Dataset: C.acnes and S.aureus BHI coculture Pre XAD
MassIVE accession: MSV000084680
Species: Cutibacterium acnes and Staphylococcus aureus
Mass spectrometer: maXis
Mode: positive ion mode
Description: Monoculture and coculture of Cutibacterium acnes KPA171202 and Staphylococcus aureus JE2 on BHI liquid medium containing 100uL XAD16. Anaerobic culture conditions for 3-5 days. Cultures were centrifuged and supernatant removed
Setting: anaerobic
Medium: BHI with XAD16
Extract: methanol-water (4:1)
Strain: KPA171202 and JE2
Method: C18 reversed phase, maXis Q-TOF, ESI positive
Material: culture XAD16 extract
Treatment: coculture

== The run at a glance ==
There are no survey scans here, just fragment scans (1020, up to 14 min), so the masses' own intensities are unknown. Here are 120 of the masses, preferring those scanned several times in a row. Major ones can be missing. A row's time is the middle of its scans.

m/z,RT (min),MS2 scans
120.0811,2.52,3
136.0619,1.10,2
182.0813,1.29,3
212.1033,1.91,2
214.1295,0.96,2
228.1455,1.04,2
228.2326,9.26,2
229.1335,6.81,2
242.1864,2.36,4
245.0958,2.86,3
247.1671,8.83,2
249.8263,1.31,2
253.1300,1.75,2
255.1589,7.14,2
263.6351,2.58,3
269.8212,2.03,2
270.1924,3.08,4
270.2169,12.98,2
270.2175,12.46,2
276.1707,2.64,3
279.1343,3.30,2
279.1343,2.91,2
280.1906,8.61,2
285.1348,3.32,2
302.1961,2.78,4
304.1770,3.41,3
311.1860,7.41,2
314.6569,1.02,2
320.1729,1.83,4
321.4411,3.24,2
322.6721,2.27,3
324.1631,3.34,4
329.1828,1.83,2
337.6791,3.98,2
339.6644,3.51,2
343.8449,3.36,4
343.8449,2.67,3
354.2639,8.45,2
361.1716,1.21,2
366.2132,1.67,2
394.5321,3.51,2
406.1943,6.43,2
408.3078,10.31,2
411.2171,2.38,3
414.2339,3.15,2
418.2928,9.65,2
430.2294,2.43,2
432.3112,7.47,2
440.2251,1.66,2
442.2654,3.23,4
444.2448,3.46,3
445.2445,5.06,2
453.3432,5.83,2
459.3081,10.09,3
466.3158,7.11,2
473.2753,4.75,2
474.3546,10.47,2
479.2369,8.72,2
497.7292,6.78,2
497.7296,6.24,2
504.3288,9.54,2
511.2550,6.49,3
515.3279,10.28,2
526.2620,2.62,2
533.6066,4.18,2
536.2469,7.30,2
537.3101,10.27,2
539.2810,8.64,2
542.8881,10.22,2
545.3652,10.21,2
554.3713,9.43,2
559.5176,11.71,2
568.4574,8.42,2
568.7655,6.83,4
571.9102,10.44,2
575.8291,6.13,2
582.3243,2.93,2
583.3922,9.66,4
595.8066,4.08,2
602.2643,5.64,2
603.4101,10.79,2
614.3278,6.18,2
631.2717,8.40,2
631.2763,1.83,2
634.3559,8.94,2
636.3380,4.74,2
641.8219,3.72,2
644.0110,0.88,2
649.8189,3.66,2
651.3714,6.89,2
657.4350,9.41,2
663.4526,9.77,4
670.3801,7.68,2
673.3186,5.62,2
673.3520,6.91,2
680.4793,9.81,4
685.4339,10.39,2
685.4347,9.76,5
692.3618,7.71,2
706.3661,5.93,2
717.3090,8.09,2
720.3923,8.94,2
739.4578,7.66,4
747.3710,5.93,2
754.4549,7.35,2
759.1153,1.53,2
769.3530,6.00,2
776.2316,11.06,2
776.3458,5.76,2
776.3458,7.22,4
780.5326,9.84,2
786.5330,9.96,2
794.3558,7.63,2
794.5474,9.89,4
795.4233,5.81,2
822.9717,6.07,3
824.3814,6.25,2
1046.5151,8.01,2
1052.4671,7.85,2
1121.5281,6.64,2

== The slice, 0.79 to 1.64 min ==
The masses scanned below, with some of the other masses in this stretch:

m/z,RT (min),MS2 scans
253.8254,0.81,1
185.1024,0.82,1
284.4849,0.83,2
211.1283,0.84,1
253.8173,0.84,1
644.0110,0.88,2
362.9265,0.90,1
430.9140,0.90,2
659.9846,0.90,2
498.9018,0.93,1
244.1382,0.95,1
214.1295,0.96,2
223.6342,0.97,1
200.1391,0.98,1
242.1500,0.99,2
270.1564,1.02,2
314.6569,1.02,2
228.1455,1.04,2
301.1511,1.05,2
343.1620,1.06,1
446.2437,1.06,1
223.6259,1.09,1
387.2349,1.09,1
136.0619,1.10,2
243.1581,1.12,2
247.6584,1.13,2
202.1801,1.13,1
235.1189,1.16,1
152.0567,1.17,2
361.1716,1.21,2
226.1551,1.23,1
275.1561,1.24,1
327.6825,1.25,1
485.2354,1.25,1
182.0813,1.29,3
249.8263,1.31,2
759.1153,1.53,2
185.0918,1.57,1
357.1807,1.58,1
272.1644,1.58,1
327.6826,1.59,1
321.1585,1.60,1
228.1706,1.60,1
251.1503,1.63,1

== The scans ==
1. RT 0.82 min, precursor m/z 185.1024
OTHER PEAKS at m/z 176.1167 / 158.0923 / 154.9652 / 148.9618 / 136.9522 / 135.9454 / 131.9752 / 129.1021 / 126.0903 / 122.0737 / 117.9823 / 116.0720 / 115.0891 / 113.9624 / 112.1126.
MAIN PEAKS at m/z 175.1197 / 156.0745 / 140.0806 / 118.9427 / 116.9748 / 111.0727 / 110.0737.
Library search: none. No confident formula. Precursor loses CH3NO to 140.0806. By mass alone: 158.0923 C6H12N3O2+.

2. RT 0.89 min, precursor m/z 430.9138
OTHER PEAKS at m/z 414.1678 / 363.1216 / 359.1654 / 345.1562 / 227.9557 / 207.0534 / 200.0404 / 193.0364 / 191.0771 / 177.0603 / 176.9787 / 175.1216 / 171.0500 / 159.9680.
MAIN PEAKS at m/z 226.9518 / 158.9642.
Reads as salt cluster ion.

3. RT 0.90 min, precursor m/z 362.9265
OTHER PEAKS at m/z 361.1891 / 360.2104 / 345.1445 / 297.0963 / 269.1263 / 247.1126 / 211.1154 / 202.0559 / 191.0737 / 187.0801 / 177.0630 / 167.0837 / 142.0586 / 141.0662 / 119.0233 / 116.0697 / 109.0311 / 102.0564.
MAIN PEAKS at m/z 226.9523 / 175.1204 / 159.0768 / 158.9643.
Reads as salt cluster ion. A better scan would help confirm this.

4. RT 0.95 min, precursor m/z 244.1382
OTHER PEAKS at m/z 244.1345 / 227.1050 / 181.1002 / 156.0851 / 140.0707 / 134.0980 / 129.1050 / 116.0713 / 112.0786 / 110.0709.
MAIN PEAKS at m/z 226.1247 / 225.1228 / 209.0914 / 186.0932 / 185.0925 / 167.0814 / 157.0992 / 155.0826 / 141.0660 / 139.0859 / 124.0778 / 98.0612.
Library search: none. No confident formula. By mass alone: 116.0713 C5H10NO2+, 110.0709 C5H8N3+.

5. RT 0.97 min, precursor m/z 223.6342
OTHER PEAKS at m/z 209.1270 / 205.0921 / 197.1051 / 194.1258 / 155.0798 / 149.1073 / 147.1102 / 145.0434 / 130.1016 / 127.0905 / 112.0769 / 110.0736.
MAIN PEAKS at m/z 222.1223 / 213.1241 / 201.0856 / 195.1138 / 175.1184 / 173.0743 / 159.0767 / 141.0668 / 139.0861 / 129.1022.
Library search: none. No confident formula.

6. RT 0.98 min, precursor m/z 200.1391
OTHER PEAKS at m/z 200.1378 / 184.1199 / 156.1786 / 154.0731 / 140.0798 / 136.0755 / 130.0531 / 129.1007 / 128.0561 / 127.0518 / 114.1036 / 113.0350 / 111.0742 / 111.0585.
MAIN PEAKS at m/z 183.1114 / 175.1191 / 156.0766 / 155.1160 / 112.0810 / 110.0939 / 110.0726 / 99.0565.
Tentative composition C9H18N3O2+. A better scan would help confirm this.

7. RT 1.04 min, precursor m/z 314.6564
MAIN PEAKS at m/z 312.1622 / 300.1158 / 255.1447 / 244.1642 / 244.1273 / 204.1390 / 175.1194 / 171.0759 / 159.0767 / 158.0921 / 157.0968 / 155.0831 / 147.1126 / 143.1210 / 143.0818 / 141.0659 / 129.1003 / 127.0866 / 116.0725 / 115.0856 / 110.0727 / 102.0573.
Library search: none. No confident formula.

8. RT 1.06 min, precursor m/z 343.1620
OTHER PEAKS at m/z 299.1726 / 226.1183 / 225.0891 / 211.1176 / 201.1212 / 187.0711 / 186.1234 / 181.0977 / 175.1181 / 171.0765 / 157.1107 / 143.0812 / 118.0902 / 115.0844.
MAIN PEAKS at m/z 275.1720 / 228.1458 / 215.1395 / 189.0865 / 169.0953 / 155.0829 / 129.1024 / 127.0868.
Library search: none. No confident formula. Precursor loses CO2 to 299.1726. By mass alone: 171.0765 C7H11N2O3+, 143.0812 C6H11N2O2+, 129.1024 C6H13N2O+, 127.0868 C6H11N2O+.

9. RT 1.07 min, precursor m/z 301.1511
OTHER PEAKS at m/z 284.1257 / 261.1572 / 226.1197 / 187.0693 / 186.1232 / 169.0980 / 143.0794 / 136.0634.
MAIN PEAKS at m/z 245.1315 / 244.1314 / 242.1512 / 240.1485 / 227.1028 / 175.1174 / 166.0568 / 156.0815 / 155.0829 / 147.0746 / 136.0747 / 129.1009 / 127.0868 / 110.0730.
Composition C12H21N4O5+; not identified further. A better scan would help confirm this.

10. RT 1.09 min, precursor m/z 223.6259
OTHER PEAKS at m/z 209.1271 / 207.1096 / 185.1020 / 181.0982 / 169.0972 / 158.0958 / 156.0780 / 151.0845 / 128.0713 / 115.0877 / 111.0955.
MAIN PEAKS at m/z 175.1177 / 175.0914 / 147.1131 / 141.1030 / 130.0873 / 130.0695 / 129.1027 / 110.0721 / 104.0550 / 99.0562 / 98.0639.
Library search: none. No confident formula.

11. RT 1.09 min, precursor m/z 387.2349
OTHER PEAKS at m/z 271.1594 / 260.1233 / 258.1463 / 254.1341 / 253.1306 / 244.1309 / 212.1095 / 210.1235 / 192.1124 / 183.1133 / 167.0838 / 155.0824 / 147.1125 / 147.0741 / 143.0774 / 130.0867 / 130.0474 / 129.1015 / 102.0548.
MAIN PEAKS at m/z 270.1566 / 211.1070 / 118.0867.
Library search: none. No confident formula. By mass alone: 118.0867 C5H12NO2+.

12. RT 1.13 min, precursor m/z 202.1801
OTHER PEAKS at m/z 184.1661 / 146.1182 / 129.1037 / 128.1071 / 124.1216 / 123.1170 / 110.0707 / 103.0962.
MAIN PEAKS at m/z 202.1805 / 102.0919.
[M+H]+ of C11H23NO2, probably 4-Hydroxy-1-(2-hydroxyethyl)-2,2,6,6-tetramethylpiperidine, CC1(C)CC(O)CC(C)(C)N1CCO. Likely class: Piperidines.
Peak formulas, by exact mass:
- 102.0919 C5H12NO+ (C6H12O lost)
- 123.1170 C9H15+
- 202.1805 precursor
Candidates for C11H23NO2 [M+H]+, with the chance of each:
- 4-Hydroxy-1-(2-hydroxyethyl)-2,2,6,6-tetramethylpiperidine, CC1(C)CC(O)CC(C)(C)N1CCO, p=0.71
- 1-(2-hydroxyethyl)-2,2,5,6-tetramethylpiperidin-4-ol, CC1C(O)CC(C)(C)N(CCO)C1C, p=0.03
- not listed, p=0.26

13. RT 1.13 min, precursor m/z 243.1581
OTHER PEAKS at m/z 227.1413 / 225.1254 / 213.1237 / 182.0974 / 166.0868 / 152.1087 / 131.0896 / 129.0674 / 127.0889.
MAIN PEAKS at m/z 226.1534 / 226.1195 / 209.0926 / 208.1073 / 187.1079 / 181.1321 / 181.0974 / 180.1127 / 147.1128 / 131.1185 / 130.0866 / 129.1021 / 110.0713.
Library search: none. No confident formula. By mass alone: 110.0713 C5H8N3+. Often a marker: 110.0713 (histidine immonium); isomers are possible.

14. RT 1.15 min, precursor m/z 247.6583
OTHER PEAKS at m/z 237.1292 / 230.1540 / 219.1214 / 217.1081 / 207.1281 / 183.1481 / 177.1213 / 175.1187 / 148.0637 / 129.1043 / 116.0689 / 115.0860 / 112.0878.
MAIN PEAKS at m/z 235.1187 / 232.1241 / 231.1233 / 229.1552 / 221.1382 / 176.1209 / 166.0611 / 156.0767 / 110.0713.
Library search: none. No confident formula.

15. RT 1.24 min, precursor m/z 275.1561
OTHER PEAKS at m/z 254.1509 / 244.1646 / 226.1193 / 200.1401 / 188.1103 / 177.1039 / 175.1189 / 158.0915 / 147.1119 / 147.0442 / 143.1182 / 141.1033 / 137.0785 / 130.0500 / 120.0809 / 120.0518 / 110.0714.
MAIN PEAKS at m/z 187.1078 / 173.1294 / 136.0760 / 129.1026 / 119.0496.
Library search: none. No confident formula. By mass alone: 120.0809 C8H10N+.

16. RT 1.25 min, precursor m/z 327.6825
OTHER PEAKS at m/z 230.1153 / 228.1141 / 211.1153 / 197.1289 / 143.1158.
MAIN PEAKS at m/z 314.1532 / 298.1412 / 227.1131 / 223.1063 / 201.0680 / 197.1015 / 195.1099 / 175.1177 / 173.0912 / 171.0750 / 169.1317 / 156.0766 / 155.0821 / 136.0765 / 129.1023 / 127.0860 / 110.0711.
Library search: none. No confident formula. By mass alone: 110.0711 C5H8N3+. Often a marker: 110.0711 (histidine immonium); isomers are possible.

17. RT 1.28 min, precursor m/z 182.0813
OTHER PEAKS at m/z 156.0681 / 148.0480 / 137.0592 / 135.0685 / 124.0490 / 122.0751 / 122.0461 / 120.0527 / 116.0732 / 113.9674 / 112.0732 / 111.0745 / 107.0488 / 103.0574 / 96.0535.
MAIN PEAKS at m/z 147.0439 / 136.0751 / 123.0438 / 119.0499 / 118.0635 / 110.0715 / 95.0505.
Tentative composition C9H12NO3+. This spectrum alone may not be enough to confirm it.
Peak formulas, by exact mass:
- 107.0488 C7H7O+ (C2H5NO2 lost)
- 119.0499 C8H7O+ (CH5NO2 lost)
- 123.0438 C7H7O2+ (C2H5NO lost)
- 136.0751 C8H10NO+ (CH2O2 lost)
- 147.0439 C9H7O2+ (H2O + NH3 lost)
Candidates for C9H11NO3 [M+H]+, with the chance of each:
- Tyrosine, NC(Cc1ccc(O)cc1)C(=O)O, p=0.51
- not listed, p=0.49

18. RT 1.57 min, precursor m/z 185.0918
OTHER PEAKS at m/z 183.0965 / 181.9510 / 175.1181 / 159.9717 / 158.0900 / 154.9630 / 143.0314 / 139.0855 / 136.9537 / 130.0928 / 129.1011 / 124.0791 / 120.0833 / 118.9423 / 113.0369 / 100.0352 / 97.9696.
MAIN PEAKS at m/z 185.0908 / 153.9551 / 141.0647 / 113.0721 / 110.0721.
Tentative composition C8H13N2O3+.

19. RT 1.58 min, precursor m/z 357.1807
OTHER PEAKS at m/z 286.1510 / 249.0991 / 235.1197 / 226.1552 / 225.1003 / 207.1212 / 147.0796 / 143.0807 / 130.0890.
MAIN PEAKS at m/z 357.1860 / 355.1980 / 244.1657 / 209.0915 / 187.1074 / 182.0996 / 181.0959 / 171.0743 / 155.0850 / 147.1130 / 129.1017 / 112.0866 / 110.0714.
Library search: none. No confident formula. By mass alone: 155.0850 C12H11+, 147.1130 C6H15N2O2+, 112.0866 C5H10N3+.

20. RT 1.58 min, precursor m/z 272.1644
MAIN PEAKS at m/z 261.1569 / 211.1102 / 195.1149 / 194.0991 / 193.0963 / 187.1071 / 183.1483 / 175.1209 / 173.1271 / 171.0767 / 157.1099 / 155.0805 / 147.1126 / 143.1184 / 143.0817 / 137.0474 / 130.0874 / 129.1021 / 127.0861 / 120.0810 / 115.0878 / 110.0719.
Tentative composition C17H22NO2+. This spectrum alone may not be enough to confirm it. Some main peaks are unassigned, so the spectrum may be mixed.

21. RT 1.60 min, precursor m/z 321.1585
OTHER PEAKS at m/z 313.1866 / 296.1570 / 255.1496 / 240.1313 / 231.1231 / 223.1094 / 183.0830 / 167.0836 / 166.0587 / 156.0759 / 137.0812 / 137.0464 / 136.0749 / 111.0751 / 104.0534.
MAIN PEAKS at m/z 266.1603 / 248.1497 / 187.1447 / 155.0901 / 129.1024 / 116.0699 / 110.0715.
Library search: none. No confident formula. By mass alone: 129.1024 C6H13N2O+, 116.0699 C5H10NO2+.

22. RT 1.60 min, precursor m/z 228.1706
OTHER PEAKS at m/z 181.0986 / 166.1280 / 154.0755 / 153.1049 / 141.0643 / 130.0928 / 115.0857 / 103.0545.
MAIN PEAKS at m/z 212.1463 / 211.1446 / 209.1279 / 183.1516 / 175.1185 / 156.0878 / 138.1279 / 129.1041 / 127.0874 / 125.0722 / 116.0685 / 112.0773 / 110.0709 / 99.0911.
Tentative composition C11H22N3O2+. This spectrum alone may not be enough to confirm it.

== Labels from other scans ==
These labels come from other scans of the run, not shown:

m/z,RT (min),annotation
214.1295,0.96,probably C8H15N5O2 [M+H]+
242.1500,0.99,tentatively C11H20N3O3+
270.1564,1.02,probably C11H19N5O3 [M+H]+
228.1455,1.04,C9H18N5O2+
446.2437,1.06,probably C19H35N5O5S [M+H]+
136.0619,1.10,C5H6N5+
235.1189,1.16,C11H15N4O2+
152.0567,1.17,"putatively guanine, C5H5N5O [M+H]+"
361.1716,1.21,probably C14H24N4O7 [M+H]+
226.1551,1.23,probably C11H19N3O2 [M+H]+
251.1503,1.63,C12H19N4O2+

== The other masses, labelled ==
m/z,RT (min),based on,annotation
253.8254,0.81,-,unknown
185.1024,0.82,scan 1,unknown
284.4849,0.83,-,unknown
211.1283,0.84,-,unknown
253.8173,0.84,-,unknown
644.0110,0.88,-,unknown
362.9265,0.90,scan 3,probably a salt cluster ion
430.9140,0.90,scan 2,probably a salt cluster ion
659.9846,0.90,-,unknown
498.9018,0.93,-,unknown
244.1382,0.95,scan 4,unknown
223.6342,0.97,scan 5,unknown
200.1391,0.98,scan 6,tentatively C9H18N3O2+
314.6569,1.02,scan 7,unknown
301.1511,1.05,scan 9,probably C12H21N4O5+
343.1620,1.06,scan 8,unknown
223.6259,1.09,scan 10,unknown
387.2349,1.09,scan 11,unknown
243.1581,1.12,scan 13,unknown
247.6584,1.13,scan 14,unknown
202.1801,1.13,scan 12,"likely 4-Hydroxy-1-(2-hydroxyethyl)-2,2,6,6-tetramethylpiperidine, C11H23NO2 [M+H]+, usually a lab contaminant"
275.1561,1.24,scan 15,unknown
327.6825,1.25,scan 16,unknown
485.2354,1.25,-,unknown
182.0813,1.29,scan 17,tentatively C9H12NO3+
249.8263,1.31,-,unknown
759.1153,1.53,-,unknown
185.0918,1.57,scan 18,tentatively C8H13N2O3+
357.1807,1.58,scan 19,unknown
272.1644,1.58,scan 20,tentatively C17H22NO2+ (the spectrum may be mixed)
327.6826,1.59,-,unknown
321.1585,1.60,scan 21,unknown
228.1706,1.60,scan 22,tentatively C11H22N3O2+